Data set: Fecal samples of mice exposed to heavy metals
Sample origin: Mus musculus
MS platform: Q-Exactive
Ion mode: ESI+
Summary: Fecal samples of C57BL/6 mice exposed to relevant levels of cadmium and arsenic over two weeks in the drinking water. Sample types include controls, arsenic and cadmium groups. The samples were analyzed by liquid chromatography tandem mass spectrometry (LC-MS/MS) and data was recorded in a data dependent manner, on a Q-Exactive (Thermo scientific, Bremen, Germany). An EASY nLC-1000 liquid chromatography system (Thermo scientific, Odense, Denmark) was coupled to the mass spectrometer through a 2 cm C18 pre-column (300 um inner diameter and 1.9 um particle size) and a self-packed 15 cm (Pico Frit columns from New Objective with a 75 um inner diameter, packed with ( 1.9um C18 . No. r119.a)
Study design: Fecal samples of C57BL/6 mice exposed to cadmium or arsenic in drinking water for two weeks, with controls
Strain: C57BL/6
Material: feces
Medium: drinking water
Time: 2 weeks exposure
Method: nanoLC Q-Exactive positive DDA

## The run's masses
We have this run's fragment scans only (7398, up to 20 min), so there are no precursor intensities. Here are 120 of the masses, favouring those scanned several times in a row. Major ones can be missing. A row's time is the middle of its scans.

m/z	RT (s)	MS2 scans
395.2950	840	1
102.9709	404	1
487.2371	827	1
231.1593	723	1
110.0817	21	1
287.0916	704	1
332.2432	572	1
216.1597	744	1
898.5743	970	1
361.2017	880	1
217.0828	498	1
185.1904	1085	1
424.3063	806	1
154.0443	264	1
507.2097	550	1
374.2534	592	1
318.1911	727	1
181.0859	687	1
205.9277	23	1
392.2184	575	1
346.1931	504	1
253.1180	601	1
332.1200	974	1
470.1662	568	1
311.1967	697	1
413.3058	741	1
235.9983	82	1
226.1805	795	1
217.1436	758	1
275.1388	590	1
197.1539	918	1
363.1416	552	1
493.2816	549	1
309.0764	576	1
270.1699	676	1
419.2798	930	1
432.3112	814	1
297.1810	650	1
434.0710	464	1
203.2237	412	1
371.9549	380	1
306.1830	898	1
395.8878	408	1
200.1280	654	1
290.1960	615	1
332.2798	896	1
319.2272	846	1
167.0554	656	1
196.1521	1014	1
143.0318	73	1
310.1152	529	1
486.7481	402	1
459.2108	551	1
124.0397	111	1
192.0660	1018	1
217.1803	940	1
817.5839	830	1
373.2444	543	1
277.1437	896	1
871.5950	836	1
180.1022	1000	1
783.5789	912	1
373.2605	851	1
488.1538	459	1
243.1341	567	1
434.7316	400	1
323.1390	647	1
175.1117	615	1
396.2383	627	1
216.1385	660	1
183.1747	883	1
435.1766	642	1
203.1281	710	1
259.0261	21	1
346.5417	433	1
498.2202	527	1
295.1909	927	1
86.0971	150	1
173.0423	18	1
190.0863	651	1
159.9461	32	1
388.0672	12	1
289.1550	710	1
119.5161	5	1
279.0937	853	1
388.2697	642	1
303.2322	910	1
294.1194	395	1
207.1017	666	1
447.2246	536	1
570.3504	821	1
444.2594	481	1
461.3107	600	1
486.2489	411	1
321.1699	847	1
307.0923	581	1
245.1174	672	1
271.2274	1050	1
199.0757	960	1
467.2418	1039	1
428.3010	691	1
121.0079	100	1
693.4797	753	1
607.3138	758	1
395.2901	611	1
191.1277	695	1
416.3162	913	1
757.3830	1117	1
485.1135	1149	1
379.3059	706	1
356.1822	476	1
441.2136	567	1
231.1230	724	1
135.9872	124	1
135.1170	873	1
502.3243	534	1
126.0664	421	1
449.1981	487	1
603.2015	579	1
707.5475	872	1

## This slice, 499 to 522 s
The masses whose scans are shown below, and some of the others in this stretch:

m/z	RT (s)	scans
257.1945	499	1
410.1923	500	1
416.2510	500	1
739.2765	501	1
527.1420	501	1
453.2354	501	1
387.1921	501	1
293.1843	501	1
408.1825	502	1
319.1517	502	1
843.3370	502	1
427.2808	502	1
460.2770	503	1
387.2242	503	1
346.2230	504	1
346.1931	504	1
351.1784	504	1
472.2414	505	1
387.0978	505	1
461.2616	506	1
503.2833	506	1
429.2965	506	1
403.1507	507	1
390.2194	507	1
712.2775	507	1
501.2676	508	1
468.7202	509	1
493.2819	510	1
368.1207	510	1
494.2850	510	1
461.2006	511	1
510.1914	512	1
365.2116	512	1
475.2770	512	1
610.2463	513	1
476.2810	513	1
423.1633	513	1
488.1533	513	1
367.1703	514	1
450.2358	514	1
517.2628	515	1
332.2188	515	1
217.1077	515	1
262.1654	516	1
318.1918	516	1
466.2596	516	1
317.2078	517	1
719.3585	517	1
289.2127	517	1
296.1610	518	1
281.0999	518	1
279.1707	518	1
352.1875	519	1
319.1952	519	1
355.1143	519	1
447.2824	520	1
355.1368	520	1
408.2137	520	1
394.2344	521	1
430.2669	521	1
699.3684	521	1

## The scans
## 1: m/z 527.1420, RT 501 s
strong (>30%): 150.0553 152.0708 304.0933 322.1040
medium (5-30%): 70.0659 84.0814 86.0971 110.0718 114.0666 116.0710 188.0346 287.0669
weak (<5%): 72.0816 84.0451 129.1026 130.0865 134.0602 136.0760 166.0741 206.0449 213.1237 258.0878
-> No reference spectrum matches. No formula scored well. Fragments with one fitting formula: 116.0710 C5H10NO2+, 114.0666 C4H8N3O+, 110.0718 C5H8N3+, 86.0971 C5H12N+, 84.0814 C5H10N+, 70.0659 C4H8N+.

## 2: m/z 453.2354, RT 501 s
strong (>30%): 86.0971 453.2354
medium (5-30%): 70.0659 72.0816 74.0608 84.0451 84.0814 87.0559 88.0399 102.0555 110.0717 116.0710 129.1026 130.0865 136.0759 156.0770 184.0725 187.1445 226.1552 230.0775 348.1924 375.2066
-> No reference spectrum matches. Tentative formulas, best first: C21H33N4O7+ 0.38. Fragments with one fitting formula: 156.0770 C6H10N3O2+, 116.0710 C5H10NO2+, 110.0717 C5H8N3+, 102.0555 C4H8NO2+, 88.0399 C3H6NO2+, 87.0559 C3H7N2O+, 86.0971 C5H12N+, 84.0814 C5H10N+, 84.0451 C4H6NO+, 74.0608 C3H8NO+, 72.0816 C4H10N+, 70.0659 C4H8N+.

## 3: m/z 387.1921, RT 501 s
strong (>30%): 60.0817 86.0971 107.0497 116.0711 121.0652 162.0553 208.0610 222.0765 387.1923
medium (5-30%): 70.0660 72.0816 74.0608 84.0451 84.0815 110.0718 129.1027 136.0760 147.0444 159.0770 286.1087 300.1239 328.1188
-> C21H27N2O5+; most likely C21H27N2O5 as [M]+. No structure assigned.
Assigned peaks: 60.0817 C3H10N+ | 70.0660 C4H8N+ | 72.0816 C4H10N+ | 74.0608 C3H8NO+ | 84.0451 C4H6NO+ | 84.0815 C5H10N+ | 86.0971 C5H12N+ | 107.0497 C7H7O+ | 116.0711 C5H10NO2+ | 121.0652 C8H9O+ | 129.1027 C6H13N2O+ | 136.0760 C8H10NO+ | 147.0444 C9H7O2+ | 159.0770 C6H11N2O3+ | 162.0553 C9H8NO2+ | 208.0610 C10H10NO4+ (C11H17NO lost) | 222.0765 C11H12NO4+ (C10H15NO lost) | 286.1087 C16H16NO4+ (C5H11NO lost) | 300.1239 C17H18NO4+ (C4H9NO lost) | 328.1188 C18H18NO5+ (C3H9N lost) | 387.1923 C21H27N2O5+ precursor
Possible structures for C21H27N2O5 [M]+ (probability): 22% C[N+](C)(C)C(Cc1ccc(O)cc1)C(=O)NC(Cc1ccc(O)cc1)C(=O)O (in silico) | 78% something else

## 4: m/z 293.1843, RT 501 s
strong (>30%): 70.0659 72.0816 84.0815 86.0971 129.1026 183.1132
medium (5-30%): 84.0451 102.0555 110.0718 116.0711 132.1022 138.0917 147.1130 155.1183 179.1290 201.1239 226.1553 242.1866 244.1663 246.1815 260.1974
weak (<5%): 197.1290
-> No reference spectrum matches. No formula scored well. Fragments with one fitting formula: 147.1130 C6H15N2O2+, 116.0711 C5H10NO2+, 102.0555 C4H8NO2+, 86.0971 C5H12N+, 84.0815 C5H10N+, 84.0451 C4H6NO+, 72.0816 C4H10N+, 70.0659 C4H8N+.

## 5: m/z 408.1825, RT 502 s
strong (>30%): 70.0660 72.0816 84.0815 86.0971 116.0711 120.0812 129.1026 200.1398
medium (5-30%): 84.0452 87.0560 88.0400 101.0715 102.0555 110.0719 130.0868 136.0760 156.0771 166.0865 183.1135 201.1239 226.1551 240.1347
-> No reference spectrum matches. No formula scored well. Fragments with one fitting formula: 156.0771 C6H10N3O2+, 130.0868 C6H12NO2+, 120.0812 C8H10N+, 116.0711 C5H10NO2+, 110.0719 C5H8N3+, 102.0555 C4H8NO2+, 101.0715 C4H9N2O+, 88.0400 C3H6NO2+, 87.0560 C3H7N2O+, 86.0971 C5H12N+, 84.0815 C5H10N+, 84.0452 C4H6NO+, 72.0816 C4H10N+, 70.0660 C4H8N+.

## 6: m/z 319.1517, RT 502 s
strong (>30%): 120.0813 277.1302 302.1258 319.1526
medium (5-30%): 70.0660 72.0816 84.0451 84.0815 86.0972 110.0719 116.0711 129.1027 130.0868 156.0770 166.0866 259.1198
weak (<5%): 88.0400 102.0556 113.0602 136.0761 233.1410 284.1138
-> Best ion formula, uncertain: C14H19N6O3+. A better scan would help confirm this.
Assigned peaks: 70.0660 C4H8N+ | 72.0816 C4H10N+ | 84.0451 C4H6NO+ | 84.0815 C5H10N+ | 86.0972 C5H12N+ | 88.0400 C3H6NO2+ | 110.0719 C5H8N3+ | 116.0711 C5H10NO2+ | 120.0813 C8H10N+ (C6H9N5O3 lost) | 129.1027 C6H13N2O+ (C8H6N4O2 lost) | 130.0868 C6H12NO2+ (C8H7N5O lost) | 136.0761 C8H10NO+ (C6H9N5O2 lost) | 156.0770 C6H10N3O2+ (C8H9N3O lost) | 166.0866 C9H12NO2+ (C5H7N5O lost) | 259.1198 C13H15N4O2+ (CH4N2O lost) | 277.1302 C13H17N4O3+ (CH2N2 lost) | 302.1258 C14H16N5O3+ (NH3 lost) | 319.1526 C14H19N6O3+ precursor

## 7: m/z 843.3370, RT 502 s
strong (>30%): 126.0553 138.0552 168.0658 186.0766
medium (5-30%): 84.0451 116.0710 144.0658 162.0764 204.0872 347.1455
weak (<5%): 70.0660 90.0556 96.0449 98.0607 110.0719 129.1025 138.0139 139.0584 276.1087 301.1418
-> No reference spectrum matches. No formula scored well. Fragments with one fitting formula: 144.0658 C6H10NO3+, 116.0710 C5H10NO2+, 84.0451 C4H6NO+.

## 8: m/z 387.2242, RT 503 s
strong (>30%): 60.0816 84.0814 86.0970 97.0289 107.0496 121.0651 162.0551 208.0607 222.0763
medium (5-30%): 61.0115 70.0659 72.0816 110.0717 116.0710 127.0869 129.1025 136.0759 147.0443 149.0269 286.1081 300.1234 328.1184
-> Best ion formula, uncertain: C17H31N4O6+. A better scan would help confirm this.
Assigned peaks: 60.0816 C3H10N+ | 70.0659 C4H8N+ | 72.0816 C4H10N+ | 84.0814 C5H10N+ | 86.0970 C5H12N+ | 97.0289 C5H5O2+ | 107.0496 C7H7O+ | 110.0717 C5H8N3+ | 116.0710 C5H10NO2+ | 121.0651 C8H9O+ | 127.0869 C6H11N2O+ | 129.1025 C6H13N2O+ | 136.0759 C8H10NO+ | 147.0443 C9H7O2+ | 162.0551 C9H8NO2+ | 208.0607 C10H10NO4+

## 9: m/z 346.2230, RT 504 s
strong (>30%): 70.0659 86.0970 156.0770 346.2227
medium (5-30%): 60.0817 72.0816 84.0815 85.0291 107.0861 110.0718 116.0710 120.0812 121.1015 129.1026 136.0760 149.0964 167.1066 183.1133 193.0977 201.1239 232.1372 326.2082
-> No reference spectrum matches. No formula scored well. Fragments with one fitting formula: 156.0770 C6H10N3O2+, 121.1015 C9H13+, 120.0812 C8H10N+, 116.0710 C5H10NO2+, 110.0718 C5H8N3+, 107.0861 C8H11+, 86.0970 C5H12N+, 85.0291 C4H5O2+, 84.0815 C5H10N+, 72.0816 C4H10N+, 70.0659 C4H8N+, 60.0817 C3H10N+.

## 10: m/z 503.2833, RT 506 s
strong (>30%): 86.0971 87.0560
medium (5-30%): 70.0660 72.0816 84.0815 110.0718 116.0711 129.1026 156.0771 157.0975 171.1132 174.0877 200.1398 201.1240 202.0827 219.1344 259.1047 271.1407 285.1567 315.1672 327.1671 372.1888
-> Best ion formula, uncertain: C21H39N6O8+. This ion alone may not settle the call.
Assigned peaks: 70.0660 C4H8N+ | 72.0816 C4H10N+ | 84.0815 C5H10N+ | 86.0971 C5H12N+ | 87.0560 C3H7N2O+ | 110.0718 C5H8N3+ | 116.0711 C5H10NO2+ | 129.1026 C6H13N2O+ | 156.0771 C6H10N3O2+ | 157.0975 C7H13N2O2+ | 171.1132 C8H15N2O2+ | 174.0877 C6H12N3O3+ | 200.1398 C9H18N3O2+ | 201.1240 C9H17N2O3+ | 202.0827 C7H12N3O4+ | 219.1344 C9H19N2O4+ | 259.1047 C9H15N4O5+ | 315.1672 C13H23N4O5+ (C8H16N2O3 lost) | 327.1671 C14H23N4O5+ (C7H16N2O3 lost) | 372.1888 C15H26N5O6+ (C6H13NO2 lost)

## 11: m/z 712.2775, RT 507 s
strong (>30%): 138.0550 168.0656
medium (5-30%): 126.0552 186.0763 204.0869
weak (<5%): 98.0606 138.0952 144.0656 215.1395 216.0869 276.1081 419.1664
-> C28H46N3O18+; most likely C28H45N3O18 as [M+H]+. No structure assigned.
Assigned peaks: 126.0552 C6H8NO2+ | 138.0550 C7H8NO2+ | 168.0656 C8H10NO3+ | 186.0763 C8H12NO4+ | 204.0869 C8H14NO5+ | 419.1664 C17H27N2O10+

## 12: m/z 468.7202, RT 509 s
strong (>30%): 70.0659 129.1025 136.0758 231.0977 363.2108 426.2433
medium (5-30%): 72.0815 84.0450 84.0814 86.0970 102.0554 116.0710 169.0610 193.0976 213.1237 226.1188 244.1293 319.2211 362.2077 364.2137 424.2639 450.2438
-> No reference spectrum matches. No formula scored well. Fragments with one fitting formula: 169.0610 C7H9N2O3+, 116.0710 C5H10NO2+, 102.0554 C4H8NO2+, 86.0970 C5H12N+, 84.0814 C5H10N+, 84.0450 C4H6NO+, 72.0815 C4H10N+, 70.0659 C4H8N+.

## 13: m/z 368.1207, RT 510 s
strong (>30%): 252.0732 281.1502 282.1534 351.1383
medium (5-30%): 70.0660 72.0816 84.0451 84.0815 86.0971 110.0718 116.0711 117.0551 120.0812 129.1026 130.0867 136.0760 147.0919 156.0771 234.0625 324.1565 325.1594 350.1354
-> C14H18N5O7+; most likely C14H17N5O7 as [M+H]+. No structure assigned. Much of the strong signal is not assigned to this ion.

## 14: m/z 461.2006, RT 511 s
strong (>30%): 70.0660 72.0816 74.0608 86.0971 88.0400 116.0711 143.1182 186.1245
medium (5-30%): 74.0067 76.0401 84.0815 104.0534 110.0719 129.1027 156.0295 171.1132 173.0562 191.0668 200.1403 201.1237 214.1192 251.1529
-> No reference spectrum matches. No formula scored well. Fragments with one fitting formula: 173.0562 C6H9N2O4+, 116.0711 C5H10NO2+, 110.0719 C5H8N3+, 88.0400 C3H6NO2+, 86.0971 C5H12N+, 84.0815 C5H10N+, 76.0401 C2H6NO2+, 74.0608 C3H8NO+, 72.0816 C4H10N+, 70.0660 C4H8N+.

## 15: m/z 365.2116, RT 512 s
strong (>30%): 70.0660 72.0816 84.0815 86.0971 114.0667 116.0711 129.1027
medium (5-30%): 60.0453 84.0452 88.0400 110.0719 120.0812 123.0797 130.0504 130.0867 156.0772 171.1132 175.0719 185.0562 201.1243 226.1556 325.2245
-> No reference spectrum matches. No formula scored well. Fragments with one fitting formula: 156.0772 C6H10N3O2+, 130.0504 C5H8NO3+, 120.0812 C8H10N+, 116.0711 C5H10NO2+, 114.0667 C4H8N3O+, 88.0400 C3H6NO2+, 86.0971 C5H12N+, 84.0815 C5H10N+, 84.0452 C4H6NO+, 72.0816 C4H10N+, 70.0660 C4H8N+, 60.0453 C2H6NO+.

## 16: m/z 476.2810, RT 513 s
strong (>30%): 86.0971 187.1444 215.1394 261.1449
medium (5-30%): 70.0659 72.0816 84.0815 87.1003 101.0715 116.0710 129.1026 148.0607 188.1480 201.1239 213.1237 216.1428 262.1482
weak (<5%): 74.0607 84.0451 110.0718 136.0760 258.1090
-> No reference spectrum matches. No formula scored well. Fragments with one fitting formula: 116.0710 C5H10NO2+, 101.0715 C4H9N2O+, 86.0971 C5H12N+, 84.0815 C5H10N+, 72.0816 C4H10N+, 70.0659 C4H8N+.

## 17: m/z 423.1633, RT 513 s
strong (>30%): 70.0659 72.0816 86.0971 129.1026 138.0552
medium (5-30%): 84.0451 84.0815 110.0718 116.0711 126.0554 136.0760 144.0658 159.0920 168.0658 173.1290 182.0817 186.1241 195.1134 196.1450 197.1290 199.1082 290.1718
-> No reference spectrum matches. Tentative formulas, best first: C17H23N6O7+ 0.16. Fragments with one fitting formula: 159.0920 C10H11N2+, 144.0658 C6H10NO3+, 116.0711 C5H10NO2+, 110.0718 C5H8N3+, 86.0971 C5H12N+, 84.0815 C5H10N+, 84.0451 C4H6NO+, 72.0816 C4H10N+, 70.0659 C4H8N+.

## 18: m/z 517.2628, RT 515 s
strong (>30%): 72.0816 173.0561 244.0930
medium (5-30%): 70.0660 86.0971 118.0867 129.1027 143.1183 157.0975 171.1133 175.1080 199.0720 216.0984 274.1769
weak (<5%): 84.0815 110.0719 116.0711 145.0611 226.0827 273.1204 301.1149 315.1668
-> C21H37N6O9+; most likely C21H36N6O9 as [M+H]+. No structure assigned.
Assigned peaks: 70.0660 C4H8N+ | 72.0816 C4H10N+ | 84.0815 C5H10N+ | 86.0971 C5H12N+ | 118.0867 C5H12NO2+ | 129.1027 C6H13N2O+ | 143.1183 C7H15N2O+ | 157.0975 C7H13N2O2+ | 171.1133 C8H15N2O2+ | 173.0561 C6H9N2O4+ | 175.1080 C7H15N2O3+ | 199.0720 C8H11N2O4+ | 216.0984 C8H14N3O4+ | 244.0930 C9H14N3O5+ | 274.1769 C12H24N3O4+ | 301.1149 C11H17N4O6+

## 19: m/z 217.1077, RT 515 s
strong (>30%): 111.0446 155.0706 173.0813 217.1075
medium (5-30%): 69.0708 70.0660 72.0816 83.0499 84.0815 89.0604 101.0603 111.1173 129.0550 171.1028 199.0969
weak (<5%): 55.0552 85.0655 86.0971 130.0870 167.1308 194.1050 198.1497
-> Formula C10H16O5 ([M+H]+), rings plus double bonds: 3. No structure assigned.
Assigned peaks: 55.0552 C4H7+ (C6H10O5 lost) | 69.0708 C5H9+ (C5H8O5 lost) | 83.0499 C5H7O+ (C5H10O4 lost) | 89.0604 C4H9O2+ (C6H8O3 lost) | 101.0603 C5H9O2+ (C5H8O3 lost) | 111.0446 C6H7O2+ (C4H10O3 lost) | 111.1173 C8H15+ (C2H2O5 lost) | 129.0550 C6H9O3+ (C4H8O2 lost) | 155.0706 C8H11O3+ (C2H6O2 lost) | 171.1028 C9H15O3+ (CH2O2 lost) | 173.0813 C8H13O4+ (C2H4O lost) | 199.0969 C10H15O4+ (H2O lost) | 217.1075 C10H17O5+ precursor

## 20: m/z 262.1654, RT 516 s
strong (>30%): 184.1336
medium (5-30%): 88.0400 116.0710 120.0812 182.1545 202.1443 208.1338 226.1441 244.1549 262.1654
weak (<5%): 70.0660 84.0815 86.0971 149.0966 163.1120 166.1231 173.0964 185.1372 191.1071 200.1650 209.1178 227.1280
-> The ion is C12H24NO5+.
Assigned peaks: 70.0660 C4H8N+ (C8H16O5 lost) | 88.0400 C3H6NO2+ (C9H18O3 lost) | 116.0710 C5H10NO2+ (C7H14O3 lost) | 120.0812 C8H10N+ | 182.1545 C11H20NO+ (CH4O4 lost) | 184.1336 C10H18NO2+ (C2H6O3 lost) | 202.1443 C10H20NO3+ (C2H4O2 lost) | 208.1338 C12H18NO2+ (3 H2O lost) | 226.1441 C12H20NO3+ (2 H2O lost) | 244.1549 C12H22NO4+ (H2O lost) | 262.1654 C12H24NO5+ precursor

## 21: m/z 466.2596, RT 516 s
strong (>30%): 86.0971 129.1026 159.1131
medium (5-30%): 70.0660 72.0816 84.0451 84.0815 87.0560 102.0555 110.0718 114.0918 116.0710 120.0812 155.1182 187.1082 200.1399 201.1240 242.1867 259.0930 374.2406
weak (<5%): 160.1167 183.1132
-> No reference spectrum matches. No formula scored well. Fragments with one fitting formula: 120.0812 C8H10N+, 116.0710 C5H10NO2+, 114.0918 C6H12NO+, 110.0718 C5H8N3+, 102.0555 C4H8NO2+, 87.0560 C3H7N2O+, 86.0971 C5H12N+, 84.0815 C5H10N+, 84.0451 C4H6NO+, 72.0816 C4H10N+, 70.0660 C4H8N+.

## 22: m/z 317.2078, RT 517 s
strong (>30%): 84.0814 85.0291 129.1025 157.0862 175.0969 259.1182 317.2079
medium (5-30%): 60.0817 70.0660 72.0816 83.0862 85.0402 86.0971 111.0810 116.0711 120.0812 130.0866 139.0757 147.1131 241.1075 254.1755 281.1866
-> C15H29N2O5+; most likely C15H28N2O5 as [M+H]+. No structure assigned. Likely class: Carboxylic acids and derivatives.
Assigned peaks: 60.0817 C3H10N+ | 70.0660 C4H8N+ | 72.0816 C4H10N+ | 83.0862 C6H11+ | 84.0814 C5H10N+ | 85.0291 C4H5O2+ | 85.0402 C3H5N2O+ | 86.0971 C5H12N+ | 111.0810 C7H11O+ | 116.0711 C5H10NO2+ | 120.0812 C8H10N+ | 129.1025 C6H13N2O+ (C9H16O4 lost) | 130.0866 C6H12NO2+ (C9H17NO3 lost) | 139.0757 C8H11O2+ (C7H18N2O3 lost) | 147.1131 C6H15N2O2+ (C9H14O3 lost) | 157.0862 C8H13O3+ (C7H16N2O2 lost) | 175.0969 C8H15O4+ (C7H14N2O lost) | 254.1755 C14H24NO3+ (CH5NO2 lost) | 281.1866 C15H25N2O3+ (2 H2O lost) | 317.2079 C15H29N2O5+ precursor
Possible structures for C15H28N2O5 [M+H]+ (probability): 17% 9-[[(5S)-5-amino-5-carboxypentyl]amino]-9-oxononanoic acid, NC(CCCCNC(=O)CCCCCCCC(=O)O)C(=O)O | 13% 9-[[(1S)-5-amino-1-carboxypentyl]amino]-9-oxononanoic acid, NCCCCC(NC(=O)CCCCCCCC(=O)O)C(=O)O (in silico) | 70% something else

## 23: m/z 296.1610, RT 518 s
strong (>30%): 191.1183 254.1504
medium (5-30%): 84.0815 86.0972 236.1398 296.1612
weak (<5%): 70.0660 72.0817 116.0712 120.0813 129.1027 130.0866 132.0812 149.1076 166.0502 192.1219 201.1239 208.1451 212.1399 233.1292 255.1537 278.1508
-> Best ion formula, uncertain: C14H22N3O4+.
Assigned peaks: 84.0815 C5H10N+ | 86.0972 C5H12N+ | 129.1027 C6H13N2O+ (C8H9NO3 lost) | 166.0502 C8H8NO3+ (C6H14N2O lost) | 191.1183 C11H15N2O+ (C3H7NO3 lost) | 236.1398 C12H18N3O2+ (C2H4O2 lost) | 254.1504 C12H20N3O3+ (C2H2O lost) | 296.1612 C14H22N3O4+ precursor
Possible structures for C14H18N2O4 [M+NH4]+ (probability): 15% 2-(2-acetamidopropanoylamino)-3-phenylpropanoic acid, CC(=O)NC(C)C(=O)NC(Cc1ccccc1)C(=O)O | 85% something else

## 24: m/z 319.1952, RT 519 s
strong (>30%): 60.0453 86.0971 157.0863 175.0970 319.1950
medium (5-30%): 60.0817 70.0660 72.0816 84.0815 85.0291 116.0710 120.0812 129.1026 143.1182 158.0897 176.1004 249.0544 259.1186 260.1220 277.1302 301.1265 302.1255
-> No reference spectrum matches. No formula scored well. Neutral losses: C3H9N to 260.1220. Fragments with one fitting formula: 120.0812 C8H10N+, 116.0710 C5H10NO2+, 86.0971 C5H12N+, 85.0291 C4H5O2+, 84.0815 C5H10N+, 72.0816 C4H10N+, 70.0660 C4H8N+, 60.0817 C3H10N+, 60.0453 C2H6NO+.

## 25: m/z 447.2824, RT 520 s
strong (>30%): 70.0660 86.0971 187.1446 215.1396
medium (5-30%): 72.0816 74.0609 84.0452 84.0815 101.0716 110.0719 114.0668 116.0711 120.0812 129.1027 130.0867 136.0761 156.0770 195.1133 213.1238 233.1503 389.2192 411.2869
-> C20H39N4O7+; most likely C20H38N4O7 as [M+H]+. No structure assigned.
Assigned peaks: 70.0660 C4H8N+ | 72.0816 C4H10N+ | 74.0609 C3H8NO+ | 84.0452 C4H6NO+ | 84.0815 C5H10N+ | 86.0971 C5H12N+ | 101.0716 C4H9N2O+ | 110.0719 C5H8N3+ | 114.0668 C4H8N3O+ | 116.0711 C5H10NO2+ | 120.0812 C8H10N+ | 129.1027 C6H13N2O+ | 130.0867 C6H12NO2+ | 136.0761 C8H10NO+ | 156.0770 C6H10N3O2+ | 187.1446 C9H19N2O2+ | 195.1133 C10H15N2O2+ | 213.1238 C10H17N2O3+ | 215.1396 C10H19N2O3+ | 233.1503 C10H21N2O4+ | 389.2192 C17H31N3O7+•

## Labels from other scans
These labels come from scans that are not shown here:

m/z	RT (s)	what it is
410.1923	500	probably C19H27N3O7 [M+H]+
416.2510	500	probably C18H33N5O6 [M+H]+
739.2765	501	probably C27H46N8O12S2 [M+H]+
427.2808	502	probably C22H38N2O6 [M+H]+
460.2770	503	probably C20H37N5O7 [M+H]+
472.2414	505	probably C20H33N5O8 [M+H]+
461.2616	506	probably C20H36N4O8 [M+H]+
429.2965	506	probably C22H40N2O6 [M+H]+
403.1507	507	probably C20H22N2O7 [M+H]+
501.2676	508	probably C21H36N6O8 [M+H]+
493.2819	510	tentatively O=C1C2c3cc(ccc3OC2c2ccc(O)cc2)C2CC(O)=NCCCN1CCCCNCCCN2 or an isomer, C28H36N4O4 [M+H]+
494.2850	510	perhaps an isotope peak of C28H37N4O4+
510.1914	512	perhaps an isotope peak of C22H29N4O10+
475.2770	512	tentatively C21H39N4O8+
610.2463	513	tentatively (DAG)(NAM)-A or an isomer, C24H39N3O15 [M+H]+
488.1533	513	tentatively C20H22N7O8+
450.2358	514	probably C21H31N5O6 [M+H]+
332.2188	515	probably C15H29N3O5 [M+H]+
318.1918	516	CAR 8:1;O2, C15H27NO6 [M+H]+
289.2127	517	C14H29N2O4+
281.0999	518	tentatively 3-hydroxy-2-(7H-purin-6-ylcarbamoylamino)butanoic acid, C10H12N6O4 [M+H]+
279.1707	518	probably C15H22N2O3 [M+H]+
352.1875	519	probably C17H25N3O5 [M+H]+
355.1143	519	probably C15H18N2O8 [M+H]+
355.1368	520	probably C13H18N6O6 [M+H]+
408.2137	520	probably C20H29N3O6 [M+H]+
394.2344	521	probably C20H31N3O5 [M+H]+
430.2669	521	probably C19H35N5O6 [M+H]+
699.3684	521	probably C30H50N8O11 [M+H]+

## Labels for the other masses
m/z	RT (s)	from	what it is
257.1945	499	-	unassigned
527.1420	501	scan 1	unassigned
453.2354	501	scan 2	unassigned
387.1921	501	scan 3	probably C21H27N2O5 [M]+
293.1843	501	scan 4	unassigned
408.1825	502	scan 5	unassigned
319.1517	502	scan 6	tentatively C14H19N6O3+
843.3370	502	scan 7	unassigned
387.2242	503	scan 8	tentatively C17H31N4O6+
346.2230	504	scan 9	unassigned
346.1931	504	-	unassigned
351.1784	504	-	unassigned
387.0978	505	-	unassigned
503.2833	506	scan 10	tentatively C21H39N6O8+
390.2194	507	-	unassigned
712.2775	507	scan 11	probably C28H45N3O18 [M+H]+
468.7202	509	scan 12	unassigned
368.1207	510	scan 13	probably C14H17N5O7 [M+H]+ (the spectrum may be mixed)
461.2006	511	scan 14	unassigned
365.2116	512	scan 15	unassigned
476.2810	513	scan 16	unassigned
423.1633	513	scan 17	unassigned
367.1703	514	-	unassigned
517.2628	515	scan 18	probably C21H36N6O9 [M+H]+
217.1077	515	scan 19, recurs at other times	probably C10H16O5 [M+H]+ (perhaps background, or a peak's tail)
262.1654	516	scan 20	C12H24NO5+
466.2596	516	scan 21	unassigned
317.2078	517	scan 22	probably C15H28N2O5 [M+H]+
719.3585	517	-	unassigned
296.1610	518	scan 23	tentatively C14H22N3O4+
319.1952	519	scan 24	unassigned
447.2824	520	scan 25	probably C20H38N4O7 [M+H]+